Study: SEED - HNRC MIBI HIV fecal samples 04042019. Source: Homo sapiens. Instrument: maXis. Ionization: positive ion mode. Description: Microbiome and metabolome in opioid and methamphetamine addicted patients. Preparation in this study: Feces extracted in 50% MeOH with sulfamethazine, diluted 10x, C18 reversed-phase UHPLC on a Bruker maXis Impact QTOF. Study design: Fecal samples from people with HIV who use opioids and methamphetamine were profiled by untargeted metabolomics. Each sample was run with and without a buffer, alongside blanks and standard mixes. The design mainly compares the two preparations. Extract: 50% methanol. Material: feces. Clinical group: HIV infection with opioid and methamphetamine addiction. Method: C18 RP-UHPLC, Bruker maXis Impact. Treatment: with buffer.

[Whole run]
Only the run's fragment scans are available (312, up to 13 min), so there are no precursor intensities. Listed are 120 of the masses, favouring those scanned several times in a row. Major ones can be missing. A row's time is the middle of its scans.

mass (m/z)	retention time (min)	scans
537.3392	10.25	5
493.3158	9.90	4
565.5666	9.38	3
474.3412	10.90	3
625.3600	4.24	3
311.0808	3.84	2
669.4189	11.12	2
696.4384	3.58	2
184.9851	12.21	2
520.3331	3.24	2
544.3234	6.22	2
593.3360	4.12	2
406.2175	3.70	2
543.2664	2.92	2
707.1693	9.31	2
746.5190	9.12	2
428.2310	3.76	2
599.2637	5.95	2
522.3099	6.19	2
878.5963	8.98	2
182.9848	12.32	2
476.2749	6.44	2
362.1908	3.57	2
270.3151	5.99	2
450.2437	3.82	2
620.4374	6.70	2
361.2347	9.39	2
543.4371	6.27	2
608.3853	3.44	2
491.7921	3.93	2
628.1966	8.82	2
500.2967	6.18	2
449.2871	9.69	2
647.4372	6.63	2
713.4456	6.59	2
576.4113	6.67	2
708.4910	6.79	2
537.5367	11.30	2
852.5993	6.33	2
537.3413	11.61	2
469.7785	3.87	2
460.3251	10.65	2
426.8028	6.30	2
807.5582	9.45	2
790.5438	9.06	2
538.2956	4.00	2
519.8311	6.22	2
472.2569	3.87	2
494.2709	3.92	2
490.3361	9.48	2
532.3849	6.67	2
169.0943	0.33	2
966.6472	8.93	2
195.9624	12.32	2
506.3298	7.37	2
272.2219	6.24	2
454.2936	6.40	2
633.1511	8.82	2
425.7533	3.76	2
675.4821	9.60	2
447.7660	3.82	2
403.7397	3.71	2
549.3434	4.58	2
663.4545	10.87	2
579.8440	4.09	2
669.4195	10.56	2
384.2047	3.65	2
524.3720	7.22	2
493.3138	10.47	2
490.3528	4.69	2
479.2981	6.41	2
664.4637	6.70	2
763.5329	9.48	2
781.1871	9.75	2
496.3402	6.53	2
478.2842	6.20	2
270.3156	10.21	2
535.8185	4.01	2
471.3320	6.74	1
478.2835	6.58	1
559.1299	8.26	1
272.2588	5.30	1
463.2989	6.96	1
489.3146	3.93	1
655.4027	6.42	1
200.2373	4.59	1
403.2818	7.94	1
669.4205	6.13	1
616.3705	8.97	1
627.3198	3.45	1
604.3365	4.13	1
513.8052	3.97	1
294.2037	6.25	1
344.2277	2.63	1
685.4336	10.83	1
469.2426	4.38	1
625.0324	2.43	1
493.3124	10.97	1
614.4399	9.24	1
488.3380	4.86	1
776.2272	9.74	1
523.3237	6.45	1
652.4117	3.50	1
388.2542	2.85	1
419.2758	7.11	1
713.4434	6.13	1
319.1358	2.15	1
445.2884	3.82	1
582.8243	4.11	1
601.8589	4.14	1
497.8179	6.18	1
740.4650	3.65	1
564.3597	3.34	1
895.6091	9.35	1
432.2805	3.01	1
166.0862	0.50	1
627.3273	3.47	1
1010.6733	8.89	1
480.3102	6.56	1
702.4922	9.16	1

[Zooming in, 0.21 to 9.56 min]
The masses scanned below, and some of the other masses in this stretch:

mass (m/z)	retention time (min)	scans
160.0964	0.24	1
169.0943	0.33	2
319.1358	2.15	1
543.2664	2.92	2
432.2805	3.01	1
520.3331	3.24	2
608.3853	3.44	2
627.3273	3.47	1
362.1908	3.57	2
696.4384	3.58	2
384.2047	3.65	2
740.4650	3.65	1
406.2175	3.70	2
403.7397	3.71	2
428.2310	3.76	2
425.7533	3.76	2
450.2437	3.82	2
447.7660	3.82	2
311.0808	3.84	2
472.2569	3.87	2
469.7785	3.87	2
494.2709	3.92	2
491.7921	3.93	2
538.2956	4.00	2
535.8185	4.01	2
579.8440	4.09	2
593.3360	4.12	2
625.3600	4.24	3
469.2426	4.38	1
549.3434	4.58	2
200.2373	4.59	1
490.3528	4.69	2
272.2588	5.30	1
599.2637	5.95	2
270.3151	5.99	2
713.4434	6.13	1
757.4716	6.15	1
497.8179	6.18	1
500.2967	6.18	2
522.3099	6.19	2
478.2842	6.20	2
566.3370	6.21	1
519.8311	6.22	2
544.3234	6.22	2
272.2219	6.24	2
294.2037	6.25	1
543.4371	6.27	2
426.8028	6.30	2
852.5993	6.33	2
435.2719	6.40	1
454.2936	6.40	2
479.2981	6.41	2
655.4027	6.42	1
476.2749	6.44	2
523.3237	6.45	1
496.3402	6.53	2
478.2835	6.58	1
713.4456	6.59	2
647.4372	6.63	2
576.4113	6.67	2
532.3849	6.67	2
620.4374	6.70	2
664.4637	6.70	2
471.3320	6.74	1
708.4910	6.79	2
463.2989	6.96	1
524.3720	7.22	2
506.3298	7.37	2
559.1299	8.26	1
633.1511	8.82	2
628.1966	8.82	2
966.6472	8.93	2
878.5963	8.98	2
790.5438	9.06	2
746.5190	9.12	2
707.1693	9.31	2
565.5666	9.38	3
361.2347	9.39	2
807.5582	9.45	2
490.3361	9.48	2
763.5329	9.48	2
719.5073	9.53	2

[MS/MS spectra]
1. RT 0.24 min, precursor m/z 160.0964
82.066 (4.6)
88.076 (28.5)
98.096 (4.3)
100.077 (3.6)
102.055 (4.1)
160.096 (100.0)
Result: Small ions: 102.055 C4H8NO2+, 98.096 C6H12N+, 88.076 C4H10NO+. Tentative formulas, best first: C7H14NO3+, score 0.17. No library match.

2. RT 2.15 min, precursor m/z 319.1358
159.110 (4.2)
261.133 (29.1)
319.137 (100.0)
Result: Best ion formula, uncertain: C12H24NaO8+. This scan alone may not settle the call. (p = 0.84).
Fragment ions:
m/z 319.137 C12H24NaO8+ precursor
m/z 261.133 C12H21O6+

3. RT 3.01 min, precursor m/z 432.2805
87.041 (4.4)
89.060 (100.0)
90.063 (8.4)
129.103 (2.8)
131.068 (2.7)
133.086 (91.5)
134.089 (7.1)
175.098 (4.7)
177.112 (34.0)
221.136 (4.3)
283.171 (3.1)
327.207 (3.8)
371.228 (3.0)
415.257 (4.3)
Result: [M+NH4]+ of C18H38O10, probably Nonaethylene glycol, OCCOCCOCCOCCOCCOCCOCCOCCOCCO. (p = 0.88). Likely class: Organooxygen compounds.
Fragment ions:
m/z 177.112 C8H17O4+ (piece *CCOCCOCCOCCO)
m/z 133.086 C6H13O3+ (piece *CCOCCOCCO)
m/z 89.060 C4H9O2+ (piece *CCOCCO)
Chance of each structure for C18H38O10 [M+NH4]+:
88% Nonaethylene glycol, OCCOCCOCCOCCOCCOCCOCCOCCOCCO
12% not listed

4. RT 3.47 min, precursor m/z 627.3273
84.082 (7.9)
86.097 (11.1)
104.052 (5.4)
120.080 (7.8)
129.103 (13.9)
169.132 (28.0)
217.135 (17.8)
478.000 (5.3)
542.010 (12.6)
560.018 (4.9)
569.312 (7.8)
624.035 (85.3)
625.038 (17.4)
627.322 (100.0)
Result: Small ions: 120.080 C8H10N+, 86.097 C5H12N+. Formula: undetermined. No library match.

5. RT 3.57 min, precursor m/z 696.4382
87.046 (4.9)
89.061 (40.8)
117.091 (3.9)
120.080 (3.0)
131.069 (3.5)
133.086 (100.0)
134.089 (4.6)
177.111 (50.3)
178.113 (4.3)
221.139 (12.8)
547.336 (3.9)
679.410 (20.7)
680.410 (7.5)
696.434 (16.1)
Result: [M+NH4]+ of C30H62O16, probably HO-PEG15-OH, OCCOCCOCCOCCOCCOCCOCCOCCOCCOCCOCCOCCOCCOCCOCCO. (p = 0.75). Likely class: Organooxygen compounds.
Fragment ions:
m/z 696.434 C30H66NO16+ precursor
m/z 679.410 C30H63O16+
m/z 221.139 C10H21O5+ (piece *CCOCCOCCOCCOCCO)
m/z 177.111 C8H17O4+ (piece *CCOCCOCCOCCO)
m/z 133.086 C6H13O3+ (piece *CCOCCOCCO)
m/z 89.061 C4H9O2+ (piece *CCOCCO)
Chance of each structure for C30H62O16 [M+NH4]+:
75% HO-PEG15-OH, OCCOCCOCCOCCOCCOCCOCCOCCOCCOCCOCCOCCOCCOCCOCCO
25% not listed

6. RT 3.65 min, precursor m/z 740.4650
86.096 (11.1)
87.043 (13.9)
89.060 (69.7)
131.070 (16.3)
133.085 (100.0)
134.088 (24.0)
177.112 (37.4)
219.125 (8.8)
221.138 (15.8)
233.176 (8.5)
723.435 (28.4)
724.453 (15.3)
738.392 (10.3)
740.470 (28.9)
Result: [M+NH4]+ of C32H66O17; best candidate, uncertain: HO-PEG16-OH, OCCOCCOCCOCCOCCOCCOCCOCCOCCOCCOCCOCCOCCOCCOCCOCCO. (p = 0.67). Likely class: Organooxygen compounds.
Fragment ions:
m/z 740.470 C32H70NO17+ precursor
m/z 723.435 C32H67O17+
m/z 221.138 C10H21O5+
m/z 177.112 C8H17O4+
m/z 133.085 C6H13O3+
m/z 131.070 C6H11O3+
m/z 89.060 C4H9O2+
m/z 87.043 C4H7O2+
Chance of each structure for C32H66O17 [M+NH4]+:
67% HO-PEG16-OH, OCCOCCOCCOCCOCCOCCOCCOCCOCCOCCOCCOCCOCCOCCOCCOCCO
33% not listed

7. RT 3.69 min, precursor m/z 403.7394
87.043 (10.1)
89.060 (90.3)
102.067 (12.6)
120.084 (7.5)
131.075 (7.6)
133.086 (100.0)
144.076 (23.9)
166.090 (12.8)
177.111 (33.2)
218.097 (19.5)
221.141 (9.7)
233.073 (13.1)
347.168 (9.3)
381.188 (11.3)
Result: Small ions: 133.086 C6H13O3+, 89.060 C4H9O2+. Commonly read as 133.086 (polyethylene glycol unit), 89.060 (polyethylene glycol unit), though other structures fit. Formula: undetermined. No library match.

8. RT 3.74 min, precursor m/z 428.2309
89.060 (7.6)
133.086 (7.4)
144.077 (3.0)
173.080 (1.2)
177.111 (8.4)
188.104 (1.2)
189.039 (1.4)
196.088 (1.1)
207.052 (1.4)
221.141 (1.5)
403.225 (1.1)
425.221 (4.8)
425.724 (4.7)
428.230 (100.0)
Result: Small ions: 133.086 C6H13O3+, 89.060 C4H9O2+. Commonly read as 133.086 (polyethylene glycol unit), 89.060 (polyethylene glycol unit), though other structures fit. Formula: undetermined. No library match.

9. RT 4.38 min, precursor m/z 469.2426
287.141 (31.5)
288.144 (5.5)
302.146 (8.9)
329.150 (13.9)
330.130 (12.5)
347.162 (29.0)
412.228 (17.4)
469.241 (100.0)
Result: Best ion formula, uncertain: C22H38NaO9+. This ion alone may not settle the call.

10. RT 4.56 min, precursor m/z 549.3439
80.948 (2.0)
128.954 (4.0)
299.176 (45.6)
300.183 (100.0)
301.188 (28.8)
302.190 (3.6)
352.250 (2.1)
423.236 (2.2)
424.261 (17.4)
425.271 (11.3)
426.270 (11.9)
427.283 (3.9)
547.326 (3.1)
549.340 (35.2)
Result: C32H45N4O4+; most likely C32H44N4O4 as [M+H]+. No structure assigned. (p = 0.88). Likely class: Tetrapyrroles and derivatives. This scan alone may not settle the call.
Fragment ions:
m/z 549.340 C32H45N4O4+ precursor
m/z 425.271 C30H35NO+•
m/z 424.261 C27H36O4+•
m/z 300.183 C18H24N2O2+•
m/z 299.176 C18H23N2O2+

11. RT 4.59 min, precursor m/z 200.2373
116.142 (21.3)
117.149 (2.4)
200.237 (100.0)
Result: The ion is C13H30N+. This scan alone may not settle the call. (p = 0.98).
Fragment ions:
m/z 200.237 C13H30N+ precursor
m/z 116.142 C7H18N+

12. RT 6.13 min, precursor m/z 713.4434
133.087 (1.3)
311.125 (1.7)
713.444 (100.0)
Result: C36H66NaO12+; most likely C36H66O12 as [M+Na]+. No structure assigned. This ion alone may not settle the call. (p = 0.78)

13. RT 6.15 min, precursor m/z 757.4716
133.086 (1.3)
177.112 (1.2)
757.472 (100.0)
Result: C38H70NaO13+; most likely C38H70O13 as [M+Na]+. No structure assigned. This ion alone may not settle the call. (p = 0.85).
Fragment ions:
m/z 757.472 C38H70NaO13+ precursor
m/z 177.112 C8H17O4+
m/z 133.086 C6H13O3+

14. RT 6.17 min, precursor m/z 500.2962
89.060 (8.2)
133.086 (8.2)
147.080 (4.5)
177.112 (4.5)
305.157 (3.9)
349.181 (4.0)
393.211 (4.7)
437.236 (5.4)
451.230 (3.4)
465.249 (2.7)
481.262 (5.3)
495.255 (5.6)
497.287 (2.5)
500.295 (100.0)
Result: Small ions: 133.086 C6H13O3+, 89.060 C4H9O2+. Commonly read as 133.086 (polyethylene glycol unit), 89.060 (polyethylene glycol unit), though other structures fit. Formula: undetermined. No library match.

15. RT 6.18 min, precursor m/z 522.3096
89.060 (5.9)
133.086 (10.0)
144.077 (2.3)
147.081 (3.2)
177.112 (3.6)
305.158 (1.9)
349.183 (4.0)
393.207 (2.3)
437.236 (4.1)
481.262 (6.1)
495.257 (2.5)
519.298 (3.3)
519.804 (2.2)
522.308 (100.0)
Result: Small ions: 133.086 C6H13O3+, 89.060 C4H9O2+. Commonly read as 133.086 (polyethylene glycol unit), 89.060 (polyethylene glycol unit), though other structures fit. Formula: undetermined. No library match.

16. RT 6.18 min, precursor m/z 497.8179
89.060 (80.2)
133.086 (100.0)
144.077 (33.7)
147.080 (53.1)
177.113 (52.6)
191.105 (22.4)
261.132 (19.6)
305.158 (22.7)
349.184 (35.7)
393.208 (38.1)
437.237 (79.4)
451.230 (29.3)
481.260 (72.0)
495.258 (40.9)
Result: Small ions: 144.077 C5H10N3O2+, 133.086 C6H13O3+, 89.060 C4H9O2+. Commonly read as 133.086 (polyethylene glycol unit), 89.060 (polyethylene glycol unit), though other structures fit. Formula: undetermined. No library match.

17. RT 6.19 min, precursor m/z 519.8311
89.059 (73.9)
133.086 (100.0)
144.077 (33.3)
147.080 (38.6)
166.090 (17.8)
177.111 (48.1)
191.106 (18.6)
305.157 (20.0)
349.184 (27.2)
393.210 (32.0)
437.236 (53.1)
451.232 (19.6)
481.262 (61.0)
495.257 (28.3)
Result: Small ions: 133.086 C6H13O3+, 89.059 C4H9O2+. Commonly read as 133.086 (polyethylene glycol unit), 89.059 (polyethylene glycol unit), though other structures fit. Formula: undetermined. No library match.

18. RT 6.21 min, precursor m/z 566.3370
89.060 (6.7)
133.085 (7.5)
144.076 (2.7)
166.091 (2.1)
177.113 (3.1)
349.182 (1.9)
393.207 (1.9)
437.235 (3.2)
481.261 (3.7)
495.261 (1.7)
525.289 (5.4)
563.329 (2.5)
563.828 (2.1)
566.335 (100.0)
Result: Small ions: 144.076 C5H10N3O2+, 89.060 C4H9O2+. Commonly read as 89.060 (polyethylene glycol unit), though other structures fit. Formula: undetermined. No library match.

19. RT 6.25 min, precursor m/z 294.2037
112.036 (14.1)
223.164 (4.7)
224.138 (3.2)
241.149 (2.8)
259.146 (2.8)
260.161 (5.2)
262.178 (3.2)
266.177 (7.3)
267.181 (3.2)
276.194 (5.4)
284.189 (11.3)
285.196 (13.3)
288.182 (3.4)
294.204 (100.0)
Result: Likely N-Dodecanoyl-N-methylglycine, CCCCCCCCCCCC(=O)N(C)CC(=O)O or a close isomer (C15H29NO3, [M+Na]+).

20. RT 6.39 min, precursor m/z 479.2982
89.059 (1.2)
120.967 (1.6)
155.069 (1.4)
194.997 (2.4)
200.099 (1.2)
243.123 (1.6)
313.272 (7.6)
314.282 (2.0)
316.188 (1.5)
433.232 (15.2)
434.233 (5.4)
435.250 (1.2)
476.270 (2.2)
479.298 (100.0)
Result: The ion is C25H44NaO7+. This ion alone may not settle the call.

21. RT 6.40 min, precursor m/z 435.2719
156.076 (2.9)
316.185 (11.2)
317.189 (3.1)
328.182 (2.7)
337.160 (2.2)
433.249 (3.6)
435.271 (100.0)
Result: C23H40NaO6+; most likely C23H40O6 as [M+Na]+. No structure assigned. This ion alone may not settle the call. (p = 0.82).
Fragment ions:
m/z 435.271 C23H40NaO6+ precursor
m/z 337.160 C16H26NaO6+

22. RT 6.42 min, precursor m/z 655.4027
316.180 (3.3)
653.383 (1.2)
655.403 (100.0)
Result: C33H60NaO11+; most likely C33H60O11 as [M+Na]+. No structure assigned. This ion alone may not settle the call. (p = 0.89)

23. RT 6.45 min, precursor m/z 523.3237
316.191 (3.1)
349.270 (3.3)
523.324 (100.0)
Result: C27H48NaO8+; most likely C27H48O8 as [M+Na]+. No structure assigned. (p = 0.89). Likely class: Benzene and substituted derivatives. This ion alone may not settle the call.
Fragment ions:
m/z 523.324 C27H48NaO8+ precursor
m/z 349.270 C20H38NaO3+

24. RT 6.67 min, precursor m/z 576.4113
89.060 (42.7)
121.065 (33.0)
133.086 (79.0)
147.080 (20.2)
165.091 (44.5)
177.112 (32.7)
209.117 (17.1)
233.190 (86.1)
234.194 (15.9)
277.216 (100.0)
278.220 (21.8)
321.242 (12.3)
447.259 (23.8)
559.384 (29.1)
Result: [M+NH4]+ of C30H54O9; best candidate, uncertain: Anapoe-X-114, CC(C)(C)CC(C)(C)c1ccc(OCCOCCOCCOCCOCCOCCOCCOCCO)cc1. (p = 0.59).
Fragment ions:
m/z 559.384 C30H55O9+
m/z 447.259 C22H39O9+
m/z 277.216 C18H29O2+
m/z 233.190 C16H25O+
m/z 209.117 C12H17O3+
m/z 177.112 C8H17O4+
m/z 165.091 C10H13O2+
m/z 147.080 C10H11O+
m/z 133.086 C6H13O3+
m/z 121.065 C8H9O+
m/z 89.060 C4H9O2+
Chance of each structure for C30H54O9 [M+NH4]+:
59% Anapoe-X-114, CC(C)(C)CC(C)(C)c1ccc(OCCOCCOCCOCCOCCOCCOCCOCCO)cc1
41% not listed

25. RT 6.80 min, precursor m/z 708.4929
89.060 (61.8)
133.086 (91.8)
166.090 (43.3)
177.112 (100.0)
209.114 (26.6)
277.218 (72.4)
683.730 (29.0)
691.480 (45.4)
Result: C36H70NO12+; most likely C36H66O12 as [M+NH4]+. No structure assigned. This scan alone may not settle the call. (p = 0.82).
Fragment ions:
m/z 177.112 C8H17O4+
m/z 133.086 C6H13O3+
m/z 89.060 C4H9O2+
Chance of each structure for C36H66O12 [M+NH4]+:
42% Octoxynol-11, CC(C)(C)CC(C)(C)c1ccc(OCCOCCOCCOCCOCCOCCOCCOCCOCCOCCOCCO)cc1
9% CCCCCCCCc1ccc(OCCOCCOCCOCCOCCOCCOCCOCCOCCOCCOCCO)cc1
49% not listed

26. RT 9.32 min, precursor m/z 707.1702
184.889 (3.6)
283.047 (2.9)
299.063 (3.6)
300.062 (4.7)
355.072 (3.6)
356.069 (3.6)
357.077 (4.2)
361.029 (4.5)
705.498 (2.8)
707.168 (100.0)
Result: Likely siloxane background ion. This scan alone may not settle the call. (p = 0.93)

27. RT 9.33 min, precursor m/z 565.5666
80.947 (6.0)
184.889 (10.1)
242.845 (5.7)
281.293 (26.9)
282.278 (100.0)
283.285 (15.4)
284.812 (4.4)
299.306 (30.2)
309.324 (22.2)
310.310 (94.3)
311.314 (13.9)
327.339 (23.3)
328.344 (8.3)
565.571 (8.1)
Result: Best ion formula, uncertain: C36H73N2O2+. The call may need more than this one scan. (p = 0.83).
Fragment ions:
m/z 565.571 C36H73N2O2+ precursor
m/z 310.310 C20H40NO+
m/z 299.306 C18H39N2O+
m/z 282.278 C18H36NO+
Chance of each structure for C36H72N2O2 [M+H]+:
11% N-[2-(hexadecanoylamino)ethyl]octadecanamide, CCCCCCCCCCCCCCCCCC(=O)NCCNC(=O)CCCCCCCCCCCCCCC
5% CCCCCCCCCCCCCCCC(=O)NCCN(CC)C(=O)CCCCCCCCCCCCCCC (in silico)
84% not listed

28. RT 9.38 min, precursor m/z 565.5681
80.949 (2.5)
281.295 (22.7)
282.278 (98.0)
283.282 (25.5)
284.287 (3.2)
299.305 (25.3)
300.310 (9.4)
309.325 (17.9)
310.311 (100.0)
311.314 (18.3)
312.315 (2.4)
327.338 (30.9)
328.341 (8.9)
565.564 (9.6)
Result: Likely N-[2-(hexadecanoylamino)ethyl]octadecanamide, CCCCCCCCCCCCCCCCCC(=O)NCCNC(=O)CCCCCCCCCCCCCCC or a close isomer (C36H72N2O2, [M+H]+). (p = 0.73). Likely class: Fatty Acyls.
Fragment ions:
m/z 565.564 C36H73N2O2+ precursor
m/z 327.338 C20H43N2O+
m/z 310.311 C20H40NO+
m/z 299.305 C18H39N2O+
m/z 282.278 C18H36NO+
m/z 281.295 C18H37N2+

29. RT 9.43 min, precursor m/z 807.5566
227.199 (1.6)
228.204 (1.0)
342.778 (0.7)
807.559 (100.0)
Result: Best ion formula, uncertain: C44H80NaO11+. This ion alone may not settle the call.

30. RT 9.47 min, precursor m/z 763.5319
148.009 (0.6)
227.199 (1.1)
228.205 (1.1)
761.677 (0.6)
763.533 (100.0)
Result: Best ion formula, uncertain: C42H76NaO10+. This ion alone may not settle the call.

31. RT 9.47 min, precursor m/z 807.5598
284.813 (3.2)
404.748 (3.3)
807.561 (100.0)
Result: The ion is C44H80NaO11+. This ion alone may not settle the call.

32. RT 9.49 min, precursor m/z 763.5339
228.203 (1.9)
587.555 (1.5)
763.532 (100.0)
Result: The ion is C42H76NaO10+. This ion alone may not settle the call.

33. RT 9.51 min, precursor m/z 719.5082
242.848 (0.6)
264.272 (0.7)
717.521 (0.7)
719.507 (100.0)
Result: The ion is C40H72NaO9+. This ion alone may not settle the call.

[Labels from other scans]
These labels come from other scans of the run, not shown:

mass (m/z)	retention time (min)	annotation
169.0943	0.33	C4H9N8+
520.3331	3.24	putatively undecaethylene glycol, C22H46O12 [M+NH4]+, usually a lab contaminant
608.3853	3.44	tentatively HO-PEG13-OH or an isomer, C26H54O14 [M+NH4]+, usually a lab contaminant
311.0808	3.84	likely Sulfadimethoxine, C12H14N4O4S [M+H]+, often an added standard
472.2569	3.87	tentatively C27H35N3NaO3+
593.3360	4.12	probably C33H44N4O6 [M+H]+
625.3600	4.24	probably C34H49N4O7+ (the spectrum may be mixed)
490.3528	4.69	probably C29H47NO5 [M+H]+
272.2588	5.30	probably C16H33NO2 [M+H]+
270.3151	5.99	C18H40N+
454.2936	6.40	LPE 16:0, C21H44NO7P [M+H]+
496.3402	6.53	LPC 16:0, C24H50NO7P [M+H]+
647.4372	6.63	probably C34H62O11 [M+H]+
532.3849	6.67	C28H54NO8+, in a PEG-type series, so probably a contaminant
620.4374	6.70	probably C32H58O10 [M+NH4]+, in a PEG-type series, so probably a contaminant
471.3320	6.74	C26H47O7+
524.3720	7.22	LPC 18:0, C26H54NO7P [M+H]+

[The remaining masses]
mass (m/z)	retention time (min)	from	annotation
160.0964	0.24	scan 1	no label
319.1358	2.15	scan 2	tentatively C12H24NaO8+
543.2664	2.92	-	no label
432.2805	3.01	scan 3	likely Nonaethylene glycol, C18H38O10 [M+NH4]+, usually a lab contaminant
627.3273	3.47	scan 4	no label
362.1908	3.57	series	likely a PEG-type polymer or detergent, in a series 44.026 Da apart in neutral mass
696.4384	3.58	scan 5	likely HO-PEG15-OH, C30H62O16 [M+NH4]+, usually a lab contaminant
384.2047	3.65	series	likely a PEG-type polymer or detergent, in a series 44.026 Da apart in neutral mass
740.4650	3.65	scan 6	tentatively HO-PEG16-OH, C32H66O17 [M+NH4]+, usually a lab contaminant
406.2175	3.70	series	likely a PEG-type polymer or detergent, in a series 44.026 Da apart in neutral mass
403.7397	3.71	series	likely a PEG-type polymer or detergent, in a series 44.026 Da apart in neutral mass
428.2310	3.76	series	likely a PEG-type polymer or detergent, in a series 44.026 Da apart in neutral mass
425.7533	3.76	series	likely a PEG-type polymer or detergent, in a series 44.026 Da apart in neutral mass
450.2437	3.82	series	likely a PEG-type polymer or detergent, in a series 44.026 Da apart in neutral mass
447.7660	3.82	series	likely a PEG-type polymer or detergent, in a series 44.026 Da apart in neutral mass
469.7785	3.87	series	likely a PEG-type polymer or detergent, in a series 44.026 Da apart in neutral mass
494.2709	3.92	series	likely a PEG-type polymer or detergent, in a series 44.026 Da apart in neutral mass
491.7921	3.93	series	likely a PEG-type polymer or detergent, in a series 44.026 Da apart in neutral mass
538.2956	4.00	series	likely a PEG-type polymer or detergent, in a series 44.026 Da apart in neutral mass
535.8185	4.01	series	likely a PEG-type polymer or detergent, in a series 44.026 Da apart in neutral mass
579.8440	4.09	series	likely a PEG-type polymer or detergent, in a series 44.026 Da apart in neutral mass
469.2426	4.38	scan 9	tentatively C22H38NaO9+
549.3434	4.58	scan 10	probably C32H44N4O4 [M+H]+
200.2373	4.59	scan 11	probably C13H30N+
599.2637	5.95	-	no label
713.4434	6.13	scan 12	probably C36H66O12 [M+Na]+
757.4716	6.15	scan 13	probably C38H70O13 [M+Na]+
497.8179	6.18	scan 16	no label
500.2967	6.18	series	likely a PEG-type polymer or detergent, in a series 44.026 Da apart in neutral mass
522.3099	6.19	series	likely a PEG-type polymer or detergent, in a series 44.026 Da apart in neutral mass
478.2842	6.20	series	likely a PEG-type polymer or detergent, in a series 44.026 Da apart in neutral mass
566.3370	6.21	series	likely a PEG-type polymer or detergent, in a series 44.026 Da apart in neutral mass
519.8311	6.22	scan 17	no label
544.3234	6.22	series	likely a PEG-type polymer or detergent, in a series 44.026 Da apart in neutral mass
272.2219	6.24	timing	probably [M+H]+ of the molecule that gives 294.2037 (likely N-Dodecanoyl-N-methylglycine or an isomer), usually a lab contaminant
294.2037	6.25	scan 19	likely N-Dodecanoyl-N-methylglycine or an isomer, C15H29NO3 [M+Na]+, usually a lab contaminant
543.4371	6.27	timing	probably [2M+H]+ of the molecule that gives 294.2037 (likely N-Dodecanoyl-N-methylglycine or an isomer), usually a lab contaminant
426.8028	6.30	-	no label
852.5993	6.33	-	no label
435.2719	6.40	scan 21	probably C23H40O6 [M+Na]+
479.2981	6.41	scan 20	probably C25H44NaO7+
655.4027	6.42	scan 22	probably C33H60O11 [M+Na]+
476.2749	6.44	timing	probably [M+Na]+ of the molecule that gives 454.2936 (LPE 16:0)
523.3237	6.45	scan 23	probably C27H48O8 [M+Na]+
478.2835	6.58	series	likely a PEG-type polymer or detergent, in a series 44.026 Da apart in neutral mass
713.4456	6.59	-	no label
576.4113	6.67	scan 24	tentatively Anapoe-X-114, C30H54O9 [M+NH4]+, usually a lab contaminant
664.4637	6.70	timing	probably [M+NH4]+ of the molecule that gives 647.4372 (C34H62O11)
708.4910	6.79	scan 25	probably C36H66O12 [M+NH4]+, in a PEG-type series, so probably a contaminant
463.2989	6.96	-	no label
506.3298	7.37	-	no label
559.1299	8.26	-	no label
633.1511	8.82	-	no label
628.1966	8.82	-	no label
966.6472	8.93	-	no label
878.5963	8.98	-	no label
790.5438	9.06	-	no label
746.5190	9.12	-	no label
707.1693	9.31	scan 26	probably a siloxane background ion
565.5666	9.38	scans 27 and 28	likely N-[2-(hexadecanoylamino)ethyl]octadecanamide or an isomer, C36H72N2O2 [M+H]+, usually a lab contaminant
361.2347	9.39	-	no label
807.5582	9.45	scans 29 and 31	tentatively C44H80NaO11+
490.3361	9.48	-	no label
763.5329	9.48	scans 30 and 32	tentatively C42H76NaO10+
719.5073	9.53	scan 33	probably C40H72NaO9+

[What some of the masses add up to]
- At 6.25 min, 3 masses probably come from one molecule, likely N-Dodecanoyl-N-methylglycine or an isomer (C15H29NO3), usually a lab contaminant: 294.2037 [M+Na]+, 272.2219 [M+H]+ and 543.4371 [2M+H]+.
- At 6.40 min, 2 masses probably come from one molecule, LPE 16:0 (C21H44NO7P): 454.2936 [M+H]+ and 476.2749 [M+Na]+.
- At 6.63 min, 2 masses probably come from one molecule, C34H62O11: 647.4372 [M+H]+ and 664.4637 [M+NH4]+.